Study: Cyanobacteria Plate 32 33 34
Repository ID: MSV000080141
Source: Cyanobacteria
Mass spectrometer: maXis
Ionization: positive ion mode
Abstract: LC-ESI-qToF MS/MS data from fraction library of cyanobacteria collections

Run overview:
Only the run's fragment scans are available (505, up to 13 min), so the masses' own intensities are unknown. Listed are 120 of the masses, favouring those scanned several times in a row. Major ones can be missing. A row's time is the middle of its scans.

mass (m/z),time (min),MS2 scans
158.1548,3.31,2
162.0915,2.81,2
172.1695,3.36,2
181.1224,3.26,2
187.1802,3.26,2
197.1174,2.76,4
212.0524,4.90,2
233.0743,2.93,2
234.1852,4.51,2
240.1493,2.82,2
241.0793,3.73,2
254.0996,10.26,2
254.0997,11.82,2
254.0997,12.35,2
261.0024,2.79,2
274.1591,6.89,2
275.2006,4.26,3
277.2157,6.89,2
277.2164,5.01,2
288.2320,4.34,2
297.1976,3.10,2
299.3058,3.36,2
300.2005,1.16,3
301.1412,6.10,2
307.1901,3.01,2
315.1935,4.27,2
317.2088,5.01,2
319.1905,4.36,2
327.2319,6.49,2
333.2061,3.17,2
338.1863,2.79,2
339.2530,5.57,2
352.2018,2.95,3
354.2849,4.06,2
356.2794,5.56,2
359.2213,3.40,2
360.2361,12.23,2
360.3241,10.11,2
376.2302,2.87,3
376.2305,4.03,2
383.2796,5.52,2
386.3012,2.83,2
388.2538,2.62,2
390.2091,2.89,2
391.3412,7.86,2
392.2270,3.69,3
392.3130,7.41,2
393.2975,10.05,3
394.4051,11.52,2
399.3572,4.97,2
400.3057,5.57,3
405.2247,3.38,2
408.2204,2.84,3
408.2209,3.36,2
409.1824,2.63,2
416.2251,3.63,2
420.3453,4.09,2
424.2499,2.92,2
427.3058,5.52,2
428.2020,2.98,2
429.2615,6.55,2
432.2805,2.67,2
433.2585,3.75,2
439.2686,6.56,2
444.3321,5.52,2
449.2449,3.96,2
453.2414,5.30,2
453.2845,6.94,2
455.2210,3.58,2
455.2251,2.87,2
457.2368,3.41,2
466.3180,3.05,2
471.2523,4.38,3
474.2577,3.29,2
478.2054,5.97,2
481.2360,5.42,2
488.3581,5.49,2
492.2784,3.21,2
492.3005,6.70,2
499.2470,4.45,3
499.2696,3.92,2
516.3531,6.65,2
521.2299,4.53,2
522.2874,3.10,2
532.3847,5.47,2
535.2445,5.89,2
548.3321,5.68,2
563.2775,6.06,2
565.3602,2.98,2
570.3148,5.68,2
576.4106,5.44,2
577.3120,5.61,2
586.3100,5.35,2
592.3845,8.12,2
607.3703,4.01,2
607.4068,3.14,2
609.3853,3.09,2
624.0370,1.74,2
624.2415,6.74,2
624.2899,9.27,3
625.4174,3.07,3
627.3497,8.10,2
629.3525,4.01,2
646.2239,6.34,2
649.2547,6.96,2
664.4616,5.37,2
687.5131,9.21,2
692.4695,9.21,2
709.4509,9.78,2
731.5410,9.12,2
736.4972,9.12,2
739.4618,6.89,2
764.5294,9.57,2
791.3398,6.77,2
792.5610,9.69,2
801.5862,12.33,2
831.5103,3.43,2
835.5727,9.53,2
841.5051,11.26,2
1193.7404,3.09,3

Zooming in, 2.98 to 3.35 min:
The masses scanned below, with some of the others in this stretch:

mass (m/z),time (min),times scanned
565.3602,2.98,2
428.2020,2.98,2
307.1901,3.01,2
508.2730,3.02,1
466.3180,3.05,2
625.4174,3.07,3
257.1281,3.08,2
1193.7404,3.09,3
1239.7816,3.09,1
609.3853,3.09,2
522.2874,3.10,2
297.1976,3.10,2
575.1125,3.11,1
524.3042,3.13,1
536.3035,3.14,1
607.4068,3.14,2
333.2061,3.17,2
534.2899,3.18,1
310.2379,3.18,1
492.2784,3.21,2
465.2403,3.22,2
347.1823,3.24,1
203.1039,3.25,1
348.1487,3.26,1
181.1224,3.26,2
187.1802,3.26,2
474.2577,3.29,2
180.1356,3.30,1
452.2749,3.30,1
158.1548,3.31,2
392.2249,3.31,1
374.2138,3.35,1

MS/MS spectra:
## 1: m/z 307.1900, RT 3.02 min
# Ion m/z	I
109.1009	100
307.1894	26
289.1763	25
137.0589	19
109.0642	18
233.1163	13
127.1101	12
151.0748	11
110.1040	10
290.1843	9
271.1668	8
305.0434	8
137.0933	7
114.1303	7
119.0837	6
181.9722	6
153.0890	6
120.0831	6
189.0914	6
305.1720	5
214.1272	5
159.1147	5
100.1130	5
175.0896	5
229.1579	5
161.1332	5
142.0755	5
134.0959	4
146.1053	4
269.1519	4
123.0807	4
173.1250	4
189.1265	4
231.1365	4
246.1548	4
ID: Composition C18H27O4+; not identified further. Estimated probability 0.91.
Annotated peaks: 307.1894 precursor | 233.1163 C14H17O3+ | 231.1365 C15H19O2+ | 229.1579 C16H21O+ | 189.1265 C13H17O+ | 189.0914 C12H13O2+ | 161.1332 C12H17+ | 151.0748 C9H11O2+ | 137.0589 C8H9O2+ | 123.0807 C8H11O+ | 109.1009 C8H13+ | 109.0642 C7H9O+

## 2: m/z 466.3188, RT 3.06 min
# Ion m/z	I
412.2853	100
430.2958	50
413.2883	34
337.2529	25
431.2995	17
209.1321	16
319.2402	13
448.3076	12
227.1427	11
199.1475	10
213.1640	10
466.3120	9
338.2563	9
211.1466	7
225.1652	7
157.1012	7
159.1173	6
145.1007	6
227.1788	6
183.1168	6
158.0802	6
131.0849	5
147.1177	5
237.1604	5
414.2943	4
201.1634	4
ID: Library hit: glycocholic acid; C26H43NO6; [M+H]+; CC(CCC(=O)NCC(=O)O)C1CCC2C3C(O)CC4CC(O)CCC4(C)C3CC(O)C12C.
Annotated peaks: 466.3120 precursor | 448.3076 C26H42NO5+ | 430.2958 C26H40NO4+ | 412.2853 C26H38NO3+ | 337.2529 C24H33O+ | 319.2402 C24H31+ | 227.1788 C17H23+ | 227.1427 C16H19O+ | 213.1640 C16H21+ | 211.1466 C16H19+ | 209.1321 C16H17+ | 201.1634 C15H21+ | 199.1475 C15H19+ | 183.1168 C14H15+ | 159.1173 C12H15+ | 158.0802 C7H12NO3+ from *C(C)CCC(=O)NCC(=O)O | 157.1012 C12H13+

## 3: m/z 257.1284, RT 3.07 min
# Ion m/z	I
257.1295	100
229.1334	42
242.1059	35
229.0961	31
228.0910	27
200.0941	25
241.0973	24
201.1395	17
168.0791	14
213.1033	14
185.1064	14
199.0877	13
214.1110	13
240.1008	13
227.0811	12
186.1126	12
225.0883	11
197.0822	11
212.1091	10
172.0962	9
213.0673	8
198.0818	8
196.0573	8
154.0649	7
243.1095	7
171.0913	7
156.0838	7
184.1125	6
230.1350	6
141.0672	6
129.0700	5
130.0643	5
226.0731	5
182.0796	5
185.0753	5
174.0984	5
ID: Composition C15H17N2O2+; not identified further. Estimated probability 0.94.
Annotated peaks: 257.1295 precursor | 242.1059 C14H14N2O2+• | 241.0973 C14H13N2O2+ | 240.1008 C15H14NO2+ | 229.1334 C14H17N2O+ | 229.0961 C13H13N2O2+ | 227.0811 C13H11N2O2+ | 214.1110 C13H14N2O+• | 213.1033 C13H13N2O+ | 201.1395 C13H17N2+ | 200.0941 C12H12N2O+• | 199.0877 C12H11N2O+ | 197.0822 C13H11NO+• | 185.1064 C12H13N2+ | 184.1125 C13H14N+ | 171.0913 C11H11N2+ | 154.0649 C11H8N+ | 130.0643 C9H8N+ | 129.0700 C10H9+

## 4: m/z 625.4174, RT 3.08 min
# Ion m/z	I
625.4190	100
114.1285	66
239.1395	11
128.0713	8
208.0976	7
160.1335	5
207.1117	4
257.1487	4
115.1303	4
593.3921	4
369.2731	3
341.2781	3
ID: C32H57N4O8+; most likely C32H56N4O8 as [M+H]+. No structure assigned. Estimated probability 0.86.
Annotated peaks: 625.4190 precursor | 593.3921 C31H53N4O7+ | 341.2781 C19H37N2O3+ | 257.1487 C12H21N2O4+ | 239.1395 C12H19N2O3+ | 208.0976 C11H14NO3+ | 207.1117 C11H15N2O2+ | 160.1335 C8H18NO2+ | 128.0713 C6H10NO2+ | 114.1285 C7H16N+

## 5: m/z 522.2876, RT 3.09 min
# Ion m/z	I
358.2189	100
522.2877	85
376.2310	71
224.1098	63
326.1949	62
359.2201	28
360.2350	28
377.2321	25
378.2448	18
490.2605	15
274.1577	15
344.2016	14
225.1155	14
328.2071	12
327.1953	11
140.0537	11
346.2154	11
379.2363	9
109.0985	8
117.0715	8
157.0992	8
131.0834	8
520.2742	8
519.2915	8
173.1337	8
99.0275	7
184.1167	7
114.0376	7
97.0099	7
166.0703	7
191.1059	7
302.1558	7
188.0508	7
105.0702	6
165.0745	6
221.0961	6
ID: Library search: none. Ranked ion formulas (unconfirmed): C28H44NO6S+, score 0.26. Precursor loses CH4O to 490.2605, C6H10O4 to 376.2310, C6H10O5 to 360.2350. Fragments with one fitting formula: 105.0702 C8H9+.

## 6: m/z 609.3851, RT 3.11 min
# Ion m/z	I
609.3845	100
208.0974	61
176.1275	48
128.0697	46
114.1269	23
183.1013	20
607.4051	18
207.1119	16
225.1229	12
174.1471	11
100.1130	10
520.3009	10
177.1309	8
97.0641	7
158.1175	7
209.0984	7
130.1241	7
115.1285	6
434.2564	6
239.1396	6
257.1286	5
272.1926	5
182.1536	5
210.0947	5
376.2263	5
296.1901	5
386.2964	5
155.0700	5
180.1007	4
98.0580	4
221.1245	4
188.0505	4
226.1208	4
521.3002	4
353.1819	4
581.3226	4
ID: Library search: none. Formula: undetermined. Fragments with one fitting formula: 114.1269 C7H16N+, 100.1130 C6H14N+.

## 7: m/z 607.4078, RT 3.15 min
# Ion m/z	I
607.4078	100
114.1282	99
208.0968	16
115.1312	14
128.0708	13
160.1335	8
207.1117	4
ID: C32H55N4O7+; most likely C32H54N4O7 as [M+H]+. No structure assigned. Estimated probability 0.83.
Annotated peaks: 607.4078 precursor | 208.0968 C11H14NO3+ | 207.1117 C11H15N2O2+ | 160.1335 C8H18NO2+ | 128.0708 C6H10NO2+ | 114.1282 C7H16N+

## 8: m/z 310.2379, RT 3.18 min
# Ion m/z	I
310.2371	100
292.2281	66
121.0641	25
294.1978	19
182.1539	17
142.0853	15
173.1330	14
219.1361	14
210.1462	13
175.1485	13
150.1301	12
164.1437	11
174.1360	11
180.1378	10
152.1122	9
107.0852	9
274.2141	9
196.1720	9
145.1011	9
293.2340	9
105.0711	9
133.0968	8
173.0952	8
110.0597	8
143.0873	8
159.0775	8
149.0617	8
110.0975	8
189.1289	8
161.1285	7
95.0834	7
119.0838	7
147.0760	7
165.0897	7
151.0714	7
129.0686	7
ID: C18H32NO3+; most likely C18H31NO3 as [M+H]+. No structure assigned.

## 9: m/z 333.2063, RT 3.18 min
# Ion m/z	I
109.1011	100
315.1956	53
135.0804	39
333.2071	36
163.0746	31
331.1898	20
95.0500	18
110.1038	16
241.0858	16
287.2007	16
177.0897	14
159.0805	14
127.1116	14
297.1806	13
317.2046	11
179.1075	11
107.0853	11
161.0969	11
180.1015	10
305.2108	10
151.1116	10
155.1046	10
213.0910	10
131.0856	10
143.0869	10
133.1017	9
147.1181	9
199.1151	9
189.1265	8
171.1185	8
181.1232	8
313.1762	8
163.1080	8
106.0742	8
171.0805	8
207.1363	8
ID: Composition C20H29O4+; not identified further. Estimated probability 0.99.
Annotated peaks: 333.2071 precursor | 315.1956 C20H27O3+ | 305.2108 C19H29O3+ | 287.2007 C19H27O2+ | 189.1265 C13H17O+ | 181.1232 C11H17O2+ | 179.1075 C11H15O2+ | 177.0897 C11H13O2+ | 171.0805 C12H11O+ | 163.0746 C10H11O2+ | 161.0969 C11H13O+ | 159.0805 C11H11O+ | 151.1116 C10H15O+ | 135.0804 C9H11O+ | 133.1017 C10H13+ | 131.0856 C10H11+ | 127.1116 C8H15O+ | 109.1011 C8H13+ | 107.0853 C8H11+ | 95.0500 C6H7O+

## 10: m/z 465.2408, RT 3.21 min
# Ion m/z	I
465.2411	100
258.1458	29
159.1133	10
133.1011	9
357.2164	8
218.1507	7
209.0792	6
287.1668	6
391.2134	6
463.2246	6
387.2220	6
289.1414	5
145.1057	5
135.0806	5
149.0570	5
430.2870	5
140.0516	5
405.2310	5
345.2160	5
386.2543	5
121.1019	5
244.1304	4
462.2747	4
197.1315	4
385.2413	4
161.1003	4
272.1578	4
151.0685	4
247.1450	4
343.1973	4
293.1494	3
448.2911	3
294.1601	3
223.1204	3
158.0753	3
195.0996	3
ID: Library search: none. Formula: undetermined. Fragments with one fitting formula: 133.1011 C10H13+, 121.1019 C9H13+.

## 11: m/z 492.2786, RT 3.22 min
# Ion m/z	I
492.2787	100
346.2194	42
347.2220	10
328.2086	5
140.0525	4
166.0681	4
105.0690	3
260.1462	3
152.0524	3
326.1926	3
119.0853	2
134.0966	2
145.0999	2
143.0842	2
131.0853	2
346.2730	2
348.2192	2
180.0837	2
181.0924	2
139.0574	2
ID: Best ion formula, uncertain: C27H42NO5S+. Estimated probability 0.81.
Annotated peaks: 492.2787 precursor | 348.2192 C17H34NO4S+ | 346.2730 C22H36NO2+ | 346.2194 C21H32NOS+ | 328.2086 C21H30NS+ | 326.1926 C21H28NS+ | 260.1462 C16H22NS+ | 180.0837 C10H14NS+ | 166.0681 C9H12NS+ | 152.0524 C8H10NS+ | 140.0525 C7H10NS+ | 139.0574 C8H11S+ | 134.0966 C9H12N+ | 131.0853 C10H11+ | 119.0853 C9H11+ | 105.0690 C8H9+

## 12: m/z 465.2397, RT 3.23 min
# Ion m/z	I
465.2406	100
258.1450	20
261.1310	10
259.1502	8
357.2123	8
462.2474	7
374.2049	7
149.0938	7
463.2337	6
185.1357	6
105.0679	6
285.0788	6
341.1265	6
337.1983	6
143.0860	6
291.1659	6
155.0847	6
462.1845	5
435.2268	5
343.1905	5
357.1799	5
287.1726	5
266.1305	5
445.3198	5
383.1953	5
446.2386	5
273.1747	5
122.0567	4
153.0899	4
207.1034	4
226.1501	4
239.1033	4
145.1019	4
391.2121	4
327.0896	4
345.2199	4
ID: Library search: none. Formula: undetermined. Precursor loses CH2O to 435.2268. Fragments with one fitting formula: 155.0847 C12H11+, 145.1019 C11H13+, 143.0860 C11H11+.

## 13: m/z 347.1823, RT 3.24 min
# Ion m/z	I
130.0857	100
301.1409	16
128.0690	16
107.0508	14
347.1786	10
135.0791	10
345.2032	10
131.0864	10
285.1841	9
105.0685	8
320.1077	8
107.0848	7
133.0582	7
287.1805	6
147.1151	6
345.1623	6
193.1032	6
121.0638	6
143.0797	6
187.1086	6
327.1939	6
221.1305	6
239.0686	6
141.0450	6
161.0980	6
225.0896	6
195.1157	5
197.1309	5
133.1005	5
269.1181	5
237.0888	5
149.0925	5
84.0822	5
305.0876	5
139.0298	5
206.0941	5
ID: Composition C18H28NaO5+; not identified further. Another ion of the same compound would help confirm this. Much of the strong signal is not assigned to this ion.

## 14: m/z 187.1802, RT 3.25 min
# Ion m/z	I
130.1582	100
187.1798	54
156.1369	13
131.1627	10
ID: Best ion formula, uncertain: C10H23N2O+. This spectrum alone may not be enough to confirm it. Estimated probability 0.79.
Possible structures for C10H22N2O [M+H]+ (probability): 1,1-dibutyl-3-methylurea, CCCCN(CCCC)C(=O)NC, p=0.10 | something else, p=0.90
Annotated peaks: 130.1582 C8H20N+

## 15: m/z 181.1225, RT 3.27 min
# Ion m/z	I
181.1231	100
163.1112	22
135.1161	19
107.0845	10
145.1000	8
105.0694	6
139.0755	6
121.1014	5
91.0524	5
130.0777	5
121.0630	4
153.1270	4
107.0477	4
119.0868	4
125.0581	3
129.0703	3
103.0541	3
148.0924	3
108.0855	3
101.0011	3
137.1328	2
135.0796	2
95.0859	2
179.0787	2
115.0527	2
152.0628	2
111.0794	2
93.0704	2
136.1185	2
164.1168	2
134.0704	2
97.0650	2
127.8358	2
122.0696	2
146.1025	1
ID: [M+H]+ of C11H16O2, probably Dihydroactinidiolide, CC1(C)CCCC2(C)OC(=O)C=C12. Estimated probability 0.73.
Possible structures for C11H16O2 [M+H]+ (probability): Dihydroactinidiolide, CC1(C)CCCC2(C)OC(=O)C=C12, p=0.73 | 3,6,6-trimethyl-4,5,7,7a-tetrahydro-1-benzofuran-2-one, CC1=C2CCC(C)(C)CC2OC1=O, p=0.06 | 3,4-dimethyl-1-oxaspiro[4.5]dec-3-en-2-one, CC1=C(C)C2(CCCCC2)OC1=O, p=0.05 | something else, p=0.16
Annotated peaks: 181.1231 precursor | 163.1112 C11H15O+ | 153.1270 C10H17O+ | 145.1000 C11H13+ | 139.0755 C8H11O2+ | 137.1328 C10H17+ | 135.1161 C10H15+ | 135.0796 C9H11O+ | 130.0777 C10H10+• | 129.0703 C10H9+ | 121.1014 C9H13+ | 111.0794 C7H11O+ | 107.0845 C8H11+ | 105.0694 C8H9+ | 103.0541 C8H7+ | 97.0650 C6H9O+ | 95.0859 C7H11+ | 93.0704 C7H9+

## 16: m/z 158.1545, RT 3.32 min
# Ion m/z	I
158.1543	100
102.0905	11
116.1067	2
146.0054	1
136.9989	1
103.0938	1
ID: C9H20NO+; most likely C9H19NO as [M+H]+. No structure assigned. Estimated probability 0.98.
Possible structures for C9H19NO [M+H]+ (probability): N-(2-methylpropyl)pentanamide, CCCCC(=O)NCC(C)C, p=0.06 | N,N-dibutylformamide, CCCCN(C=O)CCCC, p=0.03 | 3-methyl-N-(2-methylpropyl)butanamide, CC(C)CNC(=O)CC(C)C, p=0.03 | something else, p=0.88
Annotated peaks: 158.1543 precursor | 116.1067 C6H14NO+ | 102.0905 C5H12NO+

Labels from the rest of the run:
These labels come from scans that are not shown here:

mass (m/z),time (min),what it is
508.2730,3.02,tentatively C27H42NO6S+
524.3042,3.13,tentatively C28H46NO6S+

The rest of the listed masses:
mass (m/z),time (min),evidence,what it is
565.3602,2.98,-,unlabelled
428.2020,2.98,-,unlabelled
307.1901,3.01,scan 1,C18H27O4+
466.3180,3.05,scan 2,"putatively glycocholic acid, C26H43NO6 [M+H]+"
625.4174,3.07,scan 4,probably C32H56N4O8 [M+H]+
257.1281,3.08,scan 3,C15H17N2O2+
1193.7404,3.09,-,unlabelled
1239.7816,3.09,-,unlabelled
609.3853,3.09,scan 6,unlabelled
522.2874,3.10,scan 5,unlabelled
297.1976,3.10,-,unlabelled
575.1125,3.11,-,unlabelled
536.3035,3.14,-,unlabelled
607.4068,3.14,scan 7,probably C32H54N4O7 [M+H]+
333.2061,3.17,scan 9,C20H29O4+
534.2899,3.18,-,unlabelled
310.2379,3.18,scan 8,probably C18H31NO3 [M+H]+
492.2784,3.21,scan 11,tentatively C27H42NO5S+
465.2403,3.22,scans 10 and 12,unlabelled
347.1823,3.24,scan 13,probably C18H28NaO5+ (the spectrum may be mixed)
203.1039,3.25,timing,probably [M+Na]+ of the molecule that gives 181.1224 (likely Dihydroactinidiolide)
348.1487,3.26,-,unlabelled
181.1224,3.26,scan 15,"likely Dihydroactinidiolide, C11H16O2 [M+H]+"
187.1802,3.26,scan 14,tentatively C10H23N2O+
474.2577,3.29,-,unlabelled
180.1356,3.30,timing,probably [M+Na]+ of the molecule that gives 158.1548 (C9H19NO)
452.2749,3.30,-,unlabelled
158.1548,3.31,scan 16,probably C9H19NO [M+H]+
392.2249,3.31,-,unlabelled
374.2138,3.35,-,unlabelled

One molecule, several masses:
- At 3.26 min, 2 masses probably come from one molecule, likely Dihydroactinidiolide (C11H16O2): 181.1224 [M+H]+ and 203.1039 [M+Na]+.
- At 3.31 min, 2 masses probably come from one molecule, C9H19NO: 158.1548 [M+H]+ and 180.1356 [M+Na]+.